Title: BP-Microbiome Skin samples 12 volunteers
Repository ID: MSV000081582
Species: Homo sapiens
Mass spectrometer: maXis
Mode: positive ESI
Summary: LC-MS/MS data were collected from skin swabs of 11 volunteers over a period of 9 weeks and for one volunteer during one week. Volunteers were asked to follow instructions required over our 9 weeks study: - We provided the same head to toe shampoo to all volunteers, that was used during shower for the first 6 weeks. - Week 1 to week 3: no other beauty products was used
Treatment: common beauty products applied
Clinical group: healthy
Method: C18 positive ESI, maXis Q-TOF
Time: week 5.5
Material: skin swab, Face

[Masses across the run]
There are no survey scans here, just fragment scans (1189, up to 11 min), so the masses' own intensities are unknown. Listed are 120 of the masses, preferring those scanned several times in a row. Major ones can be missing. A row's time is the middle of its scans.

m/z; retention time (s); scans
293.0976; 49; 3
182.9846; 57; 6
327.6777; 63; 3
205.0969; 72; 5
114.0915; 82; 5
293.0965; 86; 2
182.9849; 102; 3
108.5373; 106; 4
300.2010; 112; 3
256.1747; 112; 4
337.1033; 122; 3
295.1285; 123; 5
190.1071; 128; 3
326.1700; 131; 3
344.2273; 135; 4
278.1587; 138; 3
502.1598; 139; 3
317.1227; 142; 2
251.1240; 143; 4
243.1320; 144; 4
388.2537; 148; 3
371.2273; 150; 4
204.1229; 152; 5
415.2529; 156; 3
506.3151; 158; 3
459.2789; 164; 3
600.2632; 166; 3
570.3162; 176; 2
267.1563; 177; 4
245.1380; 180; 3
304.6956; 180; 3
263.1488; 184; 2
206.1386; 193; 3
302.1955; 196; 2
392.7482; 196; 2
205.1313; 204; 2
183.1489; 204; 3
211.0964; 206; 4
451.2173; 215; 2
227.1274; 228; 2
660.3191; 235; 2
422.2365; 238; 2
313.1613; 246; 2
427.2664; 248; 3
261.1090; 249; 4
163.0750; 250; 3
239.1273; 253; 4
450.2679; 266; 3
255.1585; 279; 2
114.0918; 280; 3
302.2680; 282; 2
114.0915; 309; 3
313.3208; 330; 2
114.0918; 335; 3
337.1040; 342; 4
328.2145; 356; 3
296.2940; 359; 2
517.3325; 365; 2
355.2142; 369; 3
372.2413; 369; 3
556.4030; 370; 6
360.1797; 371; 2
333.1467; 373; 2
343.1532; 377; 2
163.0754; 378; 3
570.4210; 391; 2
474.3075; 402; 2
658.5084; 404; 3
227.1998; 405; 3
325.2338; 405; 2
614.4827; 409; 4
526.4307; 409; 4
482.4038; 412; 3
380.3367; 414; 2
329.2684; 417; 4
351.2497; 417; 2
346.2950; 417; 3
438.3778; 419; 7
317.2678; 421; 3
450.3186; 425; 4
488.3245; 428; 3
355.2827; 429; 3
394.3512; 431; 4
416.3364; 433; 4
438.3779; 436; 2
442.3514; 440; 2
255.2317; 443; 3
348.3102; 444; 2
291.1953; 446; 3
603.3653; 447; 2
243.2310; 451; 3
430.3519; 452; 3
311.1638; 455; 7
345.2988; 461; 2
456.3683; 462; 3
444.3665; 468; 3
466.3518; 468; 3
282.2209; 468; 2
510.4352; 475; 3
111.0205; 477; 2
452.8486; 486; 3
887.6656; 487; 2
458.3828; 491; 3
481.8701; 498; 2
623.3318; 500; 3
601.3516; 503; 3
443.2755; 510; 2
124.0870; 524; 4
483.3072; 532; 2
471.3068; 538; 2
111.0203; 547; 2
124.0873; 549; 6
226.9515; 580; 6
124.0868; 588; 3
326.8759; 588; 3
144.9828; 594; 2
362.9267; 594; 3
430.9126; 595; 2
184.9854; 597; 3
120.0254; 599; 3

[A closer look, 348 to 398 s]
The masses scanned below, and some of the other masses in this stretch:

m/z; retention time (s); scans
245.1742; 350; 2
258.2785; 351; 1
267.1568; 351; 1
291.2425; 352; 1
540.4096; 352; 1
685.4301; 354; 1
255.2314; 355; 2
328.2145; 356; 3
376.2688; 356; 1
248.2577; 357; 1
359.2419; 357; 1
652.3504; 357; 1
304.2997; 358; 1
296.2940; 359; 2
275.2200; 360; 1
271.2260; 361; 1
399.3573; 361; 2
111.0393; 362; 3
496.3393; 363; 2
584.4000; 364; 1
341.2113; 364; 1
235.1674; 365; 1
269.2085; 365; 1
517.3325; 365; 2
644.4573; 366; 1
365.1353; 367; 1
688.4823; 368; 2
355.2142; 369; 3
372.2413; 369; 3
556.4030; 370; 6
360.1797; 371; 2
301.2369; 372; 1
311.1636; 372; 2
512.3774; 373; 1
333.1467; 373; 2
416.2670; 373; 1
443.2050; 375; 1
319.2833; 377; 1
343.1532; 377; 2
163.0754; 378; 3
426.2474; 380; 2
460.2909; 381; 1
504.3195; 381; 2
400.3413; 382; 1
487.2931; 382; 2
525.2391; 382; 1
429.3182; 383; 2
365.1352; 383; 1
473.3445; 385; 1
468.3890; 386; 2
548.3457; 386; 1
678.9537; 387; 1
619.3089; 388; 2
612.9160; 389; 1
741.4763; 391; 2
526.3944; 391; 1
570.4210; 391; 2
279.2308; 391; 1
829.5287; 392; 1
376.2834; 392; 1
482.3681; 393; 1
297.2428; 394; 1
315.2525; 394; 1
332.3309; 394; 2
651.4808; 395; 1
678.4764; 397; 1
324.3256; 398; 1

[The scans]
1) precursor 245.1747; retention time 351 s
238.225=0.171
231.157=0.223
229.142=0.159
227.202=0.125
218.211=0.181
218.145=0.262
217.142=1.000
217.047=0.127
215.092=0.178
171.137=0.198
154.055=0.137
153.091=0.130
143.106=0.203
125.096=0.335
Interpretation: Tentatively Diethyl azelate, CCOC(=O)CCCCCCCC(=O)OCC (C13H24O4, [M+H]+). (p = 0.63).
Fragment ions: 125.096 C8H13O+; 143.106 C8H15O2+; 171.137 C10H19O2+ (C3H6O2 lost); 217.142 C11H21O4+ (C2H4 lost); 229.142 C12H21O4+ (CH4 lost); 231.157 C12H23O4+ (CH2 lost)
Chance of each structure for C13H24O4 [M+H]+: Diethyl azelate, CCOC(=O)CCCCCCCC(=O)OCC 63%; diethyl 3-butan-2-ylpentanedioate, CCOC(=O)CC(CC(=O)OCC)C(C)CC 3%; none of these 34%

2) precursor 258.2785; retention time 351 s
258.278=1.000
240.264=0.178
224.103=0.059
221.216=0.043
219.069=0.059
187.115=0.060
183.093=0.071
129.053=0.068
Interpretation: Tentative composition C16H36NO+. This scan alone may not settle the call.

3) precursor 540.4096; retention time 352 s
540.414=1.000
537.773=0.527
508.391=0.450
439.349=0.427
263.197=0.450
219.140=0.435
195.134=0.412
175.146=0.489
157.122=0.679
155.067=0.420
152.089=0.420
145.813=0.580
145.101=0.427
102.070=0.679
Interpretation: The ion is C27H58NO9+. This scan alone may not settle the call. Some main peaks are unassigned, so the spectrum may be mixed.

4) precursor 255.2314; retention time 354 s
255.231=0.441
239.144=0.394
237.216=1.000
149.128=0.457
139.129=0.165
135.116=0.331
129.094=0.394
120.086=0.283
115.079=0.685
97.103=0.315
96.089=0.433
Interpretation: Ion C16H31O2+, likely [M+H]+ of C16H30O2; structure open. Some main peaks are unassigned, so the spectrum may be mixed.

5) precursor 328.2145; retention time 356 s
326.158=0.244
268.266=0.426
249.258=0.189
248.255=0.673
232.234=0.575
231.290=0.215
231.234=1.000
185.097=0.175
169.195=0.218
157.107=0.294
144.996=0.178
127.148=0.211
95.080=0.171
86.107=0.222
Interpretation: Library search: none. No formula scored well. Losses from the precursor: SO3 to 248.255. Low-mass fragments fit 169.195 C12H25+, 127.148 C9H19+.

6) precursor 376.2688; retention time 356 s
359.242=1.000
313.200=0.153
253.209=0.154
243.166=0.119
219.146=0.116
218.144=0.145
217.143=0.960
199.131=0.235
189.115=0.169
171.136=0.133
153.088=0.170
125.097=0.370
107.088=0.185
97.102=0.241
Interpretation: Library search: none. No formula scored well. Losses from the precursor: NH3 to 359.242. Low-mass fragments fit 125.097 C8H13O+, 97.102 C7H13+.

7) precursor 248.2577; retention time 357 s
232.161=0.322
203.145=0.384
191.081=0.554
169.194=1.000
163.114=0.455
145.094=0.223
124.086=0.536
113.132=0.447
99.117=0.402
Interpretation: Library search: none. No formula scored well.

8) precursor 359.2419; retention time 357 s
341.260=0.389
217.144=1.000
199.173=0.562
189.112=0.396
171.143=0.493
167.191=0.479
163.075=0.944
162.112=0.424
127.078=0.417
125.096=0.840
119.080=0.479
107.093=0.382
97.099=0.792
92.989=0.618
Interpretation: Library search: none. No formula scored well.

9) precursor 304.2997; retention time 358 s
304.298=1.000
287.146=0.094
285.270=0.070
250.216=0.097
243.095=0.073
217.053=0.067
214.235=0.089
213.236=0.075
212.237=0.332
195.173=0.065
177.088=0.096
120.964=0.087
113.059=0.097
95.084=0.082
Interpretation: Tentative composition C21H38N+.

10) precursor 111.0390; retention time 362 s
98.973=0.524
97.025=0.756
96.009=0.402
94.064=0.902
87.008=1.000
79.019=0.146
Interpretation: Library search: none. No formula scored well.

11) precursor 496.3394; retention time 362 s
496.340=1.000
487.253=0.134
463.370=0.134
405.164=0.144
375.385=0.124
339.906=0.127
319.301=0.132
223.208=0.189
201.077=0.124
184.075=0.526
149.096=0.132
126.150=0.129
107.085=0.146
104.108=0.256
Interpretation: Level 3: LPC 16:0 | C24H50NO7P | [M+H]+.
Fragment ions: 104.108 C5H14NO+; 107.085 C8H11+; 149.096 C10H13O+; 184.075 C12H10NO+; 319.301 C22H39O+; 496.340 precursor

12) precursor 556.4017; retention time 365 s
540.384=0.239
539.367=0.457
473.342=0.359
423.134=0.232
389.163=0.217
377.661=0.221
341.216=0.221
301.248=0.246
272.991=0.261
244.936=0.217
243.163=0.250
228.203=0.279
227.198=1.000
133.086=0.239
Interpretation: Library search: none. No formula scored well.

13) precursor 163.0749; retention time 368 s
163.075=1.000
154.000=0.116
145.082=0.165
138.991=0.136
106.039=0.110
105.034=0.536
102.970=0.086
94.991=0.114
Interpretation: Ion C10H11O2+, likely [M+H]+ of C10H10O2; structure open.

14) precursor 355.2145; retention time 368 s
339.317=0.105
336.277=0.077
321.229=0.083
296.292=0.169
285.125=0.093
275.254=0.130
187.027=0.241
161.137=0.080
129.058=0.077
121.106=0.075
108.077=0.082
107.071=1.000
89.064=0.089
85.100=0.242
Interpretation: [M+H]+ of C16H34O6S; probably 2-(2-dodecoxyethoxy)ethyl hydrogen sulfate, CCCCCCCCCCCCOCCOCCOS(=O)(=O)O or a near isomer. This scan alone may not settle the call. (p = 0.71).
Fragment ions: 85.100 C6H13+; 107.071 C4H11O3+; 161.137 C9H21S+; 187.027 C4H11O6S+; 321.229 C16H33O6+ (H2S lost)

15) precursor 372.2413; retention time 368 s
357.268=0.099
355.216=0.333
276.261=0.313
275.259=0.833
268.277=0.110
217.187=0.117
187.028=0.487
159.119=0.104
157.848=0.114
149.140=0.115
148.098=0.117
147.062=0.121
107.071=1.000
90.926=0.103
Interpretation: Appears at about the same time as scan 14, and the two masses fit one molecule, C16H34O6S, as [M+H]+ there and [M+NH4]+ here. [M+NH4]+ of C16H34O6S; a weak lead is 2-(2-dodecoxyethoxy)ethyl hydrogen sulfate, CCCCCCCCCCCCOCCOCCOS(=O)(=O)O or something close to it. This scan alone may not settle the call. (p = 0.58).
Fragment ions: 107.071 C4H11O3+; 159.119 C9H19S+; 187.028 C4H11O6S+; 275.259 C16H35O3+ (H3NO3S lost); 355.216 C16H35O6S+ (NH3 lost)

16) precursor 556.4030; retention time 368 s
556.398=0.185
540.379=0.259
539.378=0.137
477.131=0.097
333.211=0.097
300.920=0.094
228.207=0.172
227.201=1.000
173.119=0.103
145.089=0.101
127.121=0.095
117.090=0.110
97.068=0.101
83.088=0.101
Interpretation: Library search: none. No formula scored well. Losses from the precursor: NH3 to 539.378.

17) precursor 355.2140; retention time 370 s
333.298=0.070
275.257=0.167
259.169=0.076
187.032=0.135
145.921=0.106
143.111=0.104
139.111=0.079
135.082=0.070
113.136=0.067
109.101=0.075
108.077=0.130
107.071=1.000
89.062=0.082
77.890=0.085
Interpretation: [M+H]+ of C16H34O6S; probably 2-(2-dodecoxyethoxy)ethyl hydrogen sulfate, CCCCCCCCCCCCOCCOCCOS(=O)(=O)O or a near isomer. (p = 0.71). Class: Organic sulfuric acids and derivatives. This scan alone may not settle the call.
Fragment ions: 107.071 C4H11O3+; 109.101 C8H13+; 135.082 C9H11O+; 139.111 C9H15O+; 275.257 C16H35O3+ (SO3 lost)

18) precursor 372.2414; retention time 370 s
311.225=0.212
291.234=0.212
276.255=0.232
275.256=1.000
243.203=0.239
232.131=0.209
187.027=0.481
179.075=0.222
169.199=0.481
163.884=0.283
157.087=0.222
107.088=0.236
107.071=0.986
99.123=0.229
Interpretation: Comes out with scan 14, and the two masses fit one molecule, C16H34O6S, as [M+H]+ there and [M+NH4]+ here. So this ion is probably C16H38NO6S+.

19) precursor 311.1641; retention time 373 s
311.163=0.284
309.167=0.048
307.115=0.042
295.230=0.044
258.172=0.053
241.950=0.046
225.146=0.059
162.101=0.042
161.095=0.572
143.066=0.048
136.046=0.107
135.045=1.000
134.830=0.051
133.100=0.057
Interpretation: Tentatively Avobenzone, COc1ccc(C(=O)CC(=O)c2ccc(C(C)(C)C)cc2)cc1 (C20H22O3, [M+H]+). This scan alone may not settle the call. (p = 0.58).
Fragment ions: 133.100 C10H13+; 135.045 C8H7O2+; 161.095 C11H13O+; 311.163 precursor
Chance of each structure for C20H22O3 [M+H]+: Avobenzone, COc1ccc(C(=O)CC(=O)c2ccc(C(C)(C)C)cc2)cc1 58%; none of these 42%

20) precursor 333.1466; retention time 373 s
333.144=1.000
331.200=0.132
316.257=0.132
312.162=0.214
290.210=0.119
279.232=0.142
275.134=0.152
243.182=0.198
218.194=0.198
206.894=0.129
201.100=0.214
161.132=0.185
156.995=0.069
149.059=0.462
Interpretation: Appears at about the same time as scan 19, and together they fit one molecule, C20H22O3, as [M+H]+ there and [M+Na]+ here. That would make the ion C20H22NaO3+.

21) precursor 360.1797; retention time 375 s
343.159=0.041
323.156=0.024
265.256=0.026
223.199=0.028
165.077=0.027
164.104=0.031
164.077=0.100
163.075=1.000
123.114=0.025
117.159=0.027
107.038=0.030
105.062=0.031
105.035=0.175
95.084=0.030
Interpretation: Tentatively Di(propylene glycol) dibenzoate, CC(COCC(C)OC(=O)c1ccccc1)OC(=O)c1ccccc1 (C20H22O5, [M+NH4]+). (p = 0.56). Class: Benzene and substituted derivatives. This scan alone may not settle the call.
Fragment ions: 163.075 C10H11O2+
Chance of each structure for C20H22O5 [M+NH4]+: Di(propylene glycol) dibenzoate, CC(COCC(C)OC(=O)c1ccccc1)OC(=O)c1ccccc1 56%; 2-(2-benzoyloxypropoxy)propyl benzoate, CC(COC(=O)c1ccccc1)OCC(C)OC(=O)c1ccccc1 10%; 2-(1-benzoyloxypropan-2-yloxy)propyl benzoate, CC(COC(=O)c1ccccc1)OC(C)COC(=O)c1ccccc1 5%; 3-(3-benzoyloxypropoxy)propyl benzoate, O=C(OCCCOCCCOC(=O)c1ccccc1)c1ccccc1 4%; none of these 25%

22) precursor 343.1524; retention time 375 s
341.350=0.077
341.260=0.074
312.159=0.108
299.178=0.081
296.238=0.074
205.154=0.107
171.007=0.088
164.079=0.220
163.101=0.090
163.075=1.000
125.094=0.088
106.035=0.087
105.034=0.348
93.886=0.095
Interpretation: Tentatively Di(propylene glycol) dibenzoate, CC(COCC(C)OC(=O)c1ccccc1)OC(=O)c1ccccc1 (C20H22O5, [M+H]+). (p = 0.54).
Fragment ions: 105.034 C7H5O+; 163.075 C10H11O2+
Chance of each structure for C20H22O5 [M+H]+: Di(propylene glycol) dibenzoate, CC(COCC(C)OC(=O)c1ccccc1)OC(=O)c1ccccc1 54%; 2-(2-benzoyloxypropoxy)propyl benzoate, CC(COC(=O)c1ccccc1)OCC(C)OC(=O)c1ccccc1 7%; 3-(3-benzoyloxypropoxy)propyl benzoate, O=C(OCCCOCCCOC(=O)c1ccccc1)c1ccccc1 5%; none of these 34%

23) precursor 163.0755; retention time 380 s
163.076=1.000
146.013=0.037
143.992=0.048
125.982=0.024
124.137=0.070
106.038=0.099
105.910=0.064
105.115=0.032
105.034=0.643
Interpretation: Ion C10H11O2+, likely [M+H]+ of C10H10O2; structure open. (p = 0.95).
Fragment ions: 105.034 C7H5O+ (C3H6O lost); 163.076 precursor
Chance of each structure for C10H10O2 [M+H]+: Benzoylacetone, CC(=O)CC(=O)c1ccccc1 41%; Allyl benzoate, C=CCOC(=O)c1ccccc1 10%; 1-(7-methoxycyclohepta-1,3,4,6-tetraen-1-yl)ethanone, COC1=CC=C=CC=C1C(C)=O 9%; none of these 40%

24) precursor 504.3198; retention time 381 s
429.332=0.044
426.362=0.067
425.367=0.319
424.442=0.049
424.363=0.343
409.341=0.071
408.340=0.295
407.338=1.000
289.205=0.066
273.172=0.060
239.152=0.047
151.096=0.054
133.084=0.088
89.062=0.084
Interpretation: [M+NH4]+ of C22H46O9S; a weak lead is C12-alkyl-5-ethoxy-sulfate, CCCCCCCCCCCCOCCOCCOCCOCCOCCOS(=O)(=O)O or something close to it. (p = 0.58).
Fragment ions: 133.084 C6H13O3+; 151.096 C6H15O4+; 407.338 C22H47O6+ (H3NO3S lost)

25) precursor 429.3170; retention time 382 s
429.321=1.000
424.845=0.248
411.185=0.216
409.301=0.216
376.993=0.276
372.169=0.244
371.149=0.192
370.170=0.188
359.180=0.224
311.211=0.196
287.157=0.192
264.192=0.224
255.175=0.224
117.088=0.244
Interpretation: Tentative composition C22H46NaO6+. This ion alone may not settle the call. Some main peaks are unassigned, so the spectrum may be mixed.

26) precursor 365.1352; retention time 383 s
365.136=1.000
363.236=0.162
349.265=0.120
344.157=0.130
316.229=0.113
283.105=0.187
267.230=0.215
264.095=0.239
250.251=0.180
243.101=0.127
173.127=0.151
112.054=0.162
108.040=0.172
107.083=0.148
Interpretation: The ion is C20H22NaO5+. This ion alone may not settle the call.

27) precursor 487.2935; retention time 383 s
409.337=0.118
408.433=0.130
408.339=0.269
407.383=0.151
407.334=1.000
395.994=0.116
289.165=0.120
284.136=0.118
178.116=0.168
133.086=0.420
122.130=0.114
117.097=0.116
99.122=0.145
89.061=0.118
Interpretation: Appears at about the same time as scan 24, and together they fit one molecule, C22H46O9S, as [M+NH4]+ there and [M+H]+ here. So this ion is probably C22H47O9S+.

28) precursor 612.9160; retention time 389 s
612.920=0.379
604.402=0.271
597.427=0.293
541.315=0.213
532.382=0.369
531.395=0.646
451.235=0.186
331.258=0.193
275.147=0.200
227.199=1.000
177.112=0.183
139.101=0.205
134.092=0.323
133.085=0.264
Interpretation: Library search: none. No formula scored well.

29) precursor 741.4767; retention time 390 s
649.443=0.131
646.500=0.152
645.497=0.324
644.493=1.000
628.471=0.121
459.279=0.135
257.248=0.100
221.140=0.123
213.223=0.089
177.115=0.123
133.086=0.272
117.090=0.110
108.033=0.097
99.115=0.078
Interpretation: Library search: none. No formula scored well. Low-mass fragments fit 99.115 C7H15+.

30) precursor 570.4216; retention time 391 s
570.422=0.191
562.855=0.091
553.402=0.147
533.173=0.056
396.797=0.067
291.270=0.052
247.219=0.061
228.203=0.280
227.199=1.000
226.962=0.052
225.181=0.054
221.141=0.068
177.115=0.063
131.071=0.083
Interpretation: [M+NH4]+ of C28H56O10; a weak lead is CCCCCCCCCCCC(=O)OCCOCCOCCOCCOCCOCCOCCOCCO or something close to it. (p = 0.69).
Fragment ions: 131.071 C6H11O3+; 227.199 C14H27O2+; 291.270 C20H35O+; 570.422 precursor

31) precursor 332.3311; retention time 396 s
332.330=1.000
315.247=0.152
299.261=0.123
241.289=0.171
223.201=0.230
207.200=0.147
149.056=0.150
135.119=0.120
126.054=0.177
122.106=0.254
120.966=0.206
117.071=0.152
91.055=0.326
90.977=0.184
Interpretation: Tentative composition C23H42N+. Some main peaks are unassigned, so the spectrum may be mixed.

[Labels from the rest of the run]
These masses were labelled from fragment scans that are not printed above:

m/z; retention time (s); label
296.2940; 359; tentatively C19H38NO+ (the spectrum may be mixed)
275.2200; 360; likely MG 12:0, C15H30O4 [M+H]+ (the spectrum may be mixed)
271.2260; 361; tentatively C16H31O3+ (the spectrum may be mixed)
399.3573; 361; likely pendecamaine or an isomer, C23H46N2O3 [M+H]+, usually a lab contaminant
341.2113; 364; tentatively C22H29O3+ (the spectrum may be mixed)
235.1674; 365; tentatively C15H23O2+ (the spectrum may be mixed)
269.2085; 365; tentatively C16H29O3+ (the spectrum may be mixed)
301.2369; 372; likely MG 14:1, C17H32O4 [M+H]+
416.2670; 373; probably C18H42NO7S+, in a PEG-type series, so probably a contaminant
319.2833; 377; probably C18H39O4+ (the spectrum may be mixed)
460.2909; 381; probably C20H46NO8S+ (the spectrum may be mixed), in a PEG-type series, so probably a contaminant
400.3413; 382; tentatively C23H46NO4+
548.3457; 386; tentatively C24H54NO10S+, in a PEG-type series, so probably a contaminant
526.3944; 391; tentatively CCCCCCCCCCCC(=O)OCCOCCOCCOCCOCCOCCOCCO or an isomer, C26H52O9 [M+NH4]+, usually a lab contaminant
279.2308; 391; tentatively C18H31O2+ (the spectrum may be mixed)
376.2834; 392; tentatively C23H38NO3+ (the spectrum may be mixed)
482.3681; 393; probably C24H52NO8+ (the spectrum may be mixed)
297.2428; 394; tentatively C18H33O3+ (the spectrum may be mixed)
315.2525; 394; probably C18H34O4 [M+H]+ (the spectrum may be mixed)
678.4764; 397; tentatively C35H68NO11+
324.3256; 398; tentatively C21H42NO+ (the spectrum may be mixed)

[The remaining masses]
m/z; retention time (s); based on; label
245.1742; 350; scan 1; tentatively Diethyl azelate, C13H24O4 [M+H]+, usually a lab contaminant
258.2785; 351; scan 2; tentatively C16H36NO+
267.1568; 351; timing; probably [M+Na]+ of the molecule that gives 245.1742 (tentatively Diethyl azelate), usually a lab contaminant
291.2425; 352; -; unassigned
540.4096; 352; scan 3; probably C27H58NO9+ (the spectrum may be mixed)
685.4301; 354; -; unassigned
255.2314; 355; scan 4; probably C16H30O2 [M+H]+ (the spectrum may be mixed)
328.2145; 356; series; probably a PEG-type polymer or detergent, one of a series 44.026 Da apart in neutral mass
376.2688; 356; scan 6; unassigned
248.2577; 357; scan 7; unassigned
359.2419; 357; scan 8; unassigned
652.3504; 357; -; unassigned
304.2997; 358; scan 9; tentatively C21H38N+
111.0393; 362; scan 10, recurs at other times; unassigned (perhaps background, or a peak's tail)
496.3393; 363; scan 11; LPC 16:0, C24H50NO7P [M+H]+
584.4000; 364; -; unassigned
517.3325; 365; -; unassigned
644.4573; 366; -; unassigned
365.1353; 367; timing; probably [M+Na]+ of the molecule that gives 360.1797 (tentatively Di(propylene glycol) dibenzoate), usually a lab contaminant
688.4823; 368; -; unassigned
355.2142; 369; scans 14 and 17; likely 2-(2-dodecoxyethoxy)ethyl hydrogen sulfate or an isomer, C16H34O6S [M+H]+, usually a lab contaminant
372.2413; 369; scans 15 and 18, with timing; probably [M+NH4]+ of the molecule that gives 355.2142 (likely 2-(2-dodecoxyethoxy)ethyl hydrogen sulfate or an isomer), usually a lab contaminant
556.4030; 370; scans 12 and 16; unassigned
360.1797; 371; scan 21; tentatively Di(propylene glycol) dibenzoate, C20H22O5 [M+NH4]+, usually a lab contaminant
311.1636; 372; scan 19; tentatively Avobenzone, C20H22O3 [M+H]+
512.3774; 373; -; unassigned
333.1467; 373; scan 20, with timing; probably [M+Na]+ of the molecule that gives 311.1636 (tentatively Avobenzone)
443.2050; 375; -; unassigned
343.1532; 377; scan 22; tentatively Di(propylene glycol) dibenzoate, C20H22O5 [M+H]+, usually a lab contaminant
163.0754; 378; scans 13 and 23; probably C10H10O2 [M+H]+
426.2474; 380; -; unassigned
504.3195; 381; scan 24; tentatively C12-alkyl-5-ethoxy-sulfate or an isomer, C22H46O9S [M+NH4]+, usually a lab contaminant
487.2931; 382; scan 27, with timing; probably [M+H]+ of the molecule that gives 504.3195 (tentatively C12-alkyl-5-ethoxy-sulfate or an isomer), usually a lab contaminant
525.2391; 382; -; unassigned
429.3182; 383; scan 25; tentatively C22H46NaO6+ (the spectrum may be mixed)
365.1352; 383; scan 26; probably C20H22NaO5+
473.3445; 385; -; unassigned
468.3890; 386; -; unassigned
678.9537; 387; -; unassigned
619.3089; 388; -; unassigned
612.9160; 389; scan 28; unassigned
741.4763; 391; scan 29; unassigned
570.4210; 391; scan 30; tentatively CCCCCCCCCCCC(=O)OCCOCCOCCOCCOCCOCCOCCOCCO or an isomer, C28H56O10 [M+NH4]+, usually a lab contaminant
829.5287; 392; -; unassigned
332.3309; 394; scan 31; tentatively C23H42N+ (the spectrum may be mixed)
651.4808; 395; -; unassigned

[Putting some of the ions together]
- At 350 s, 2 masses probably come from one molecule, tentatively Diethyl azelate (C13H24O4), usually a lab contaminant: 245.1742 [M+H]+ and 267.1568 [M+Na]+.
- At 369 s, 2 masses probably come from one molecule, likely 2-(2-dodecoxyethoxy)ethyl hydrogen sulfate or an isomer (C16H34O6S), usually a lab contaminant: 355.2142 [M+H]+ and 372.2413 [M+NH4]+.
- At 371 s, 2 masses probably come from one molecule, tentatively Di(propylene glycol) dibenzoate (C20H22O5), usually a lab contaminant: 360.1797 [M+NH4]+ and 365.1353 [M+Na]+.
- At 372 s, 2 masses probably come from one molecule, tentatively Avobenzone (C20H22O3): 311.1636 [M+H]+ and 333.1467 [M+Na]+.
- At 381 s, 2 masses probably come from one molecule, tentatively C12-alkyl-5-ethoxy-sulfate or an isomer (C22H46O9S), usually a lab contaminant: 504.3195 [M+NH4]+ and 487.2931 [M+H]+.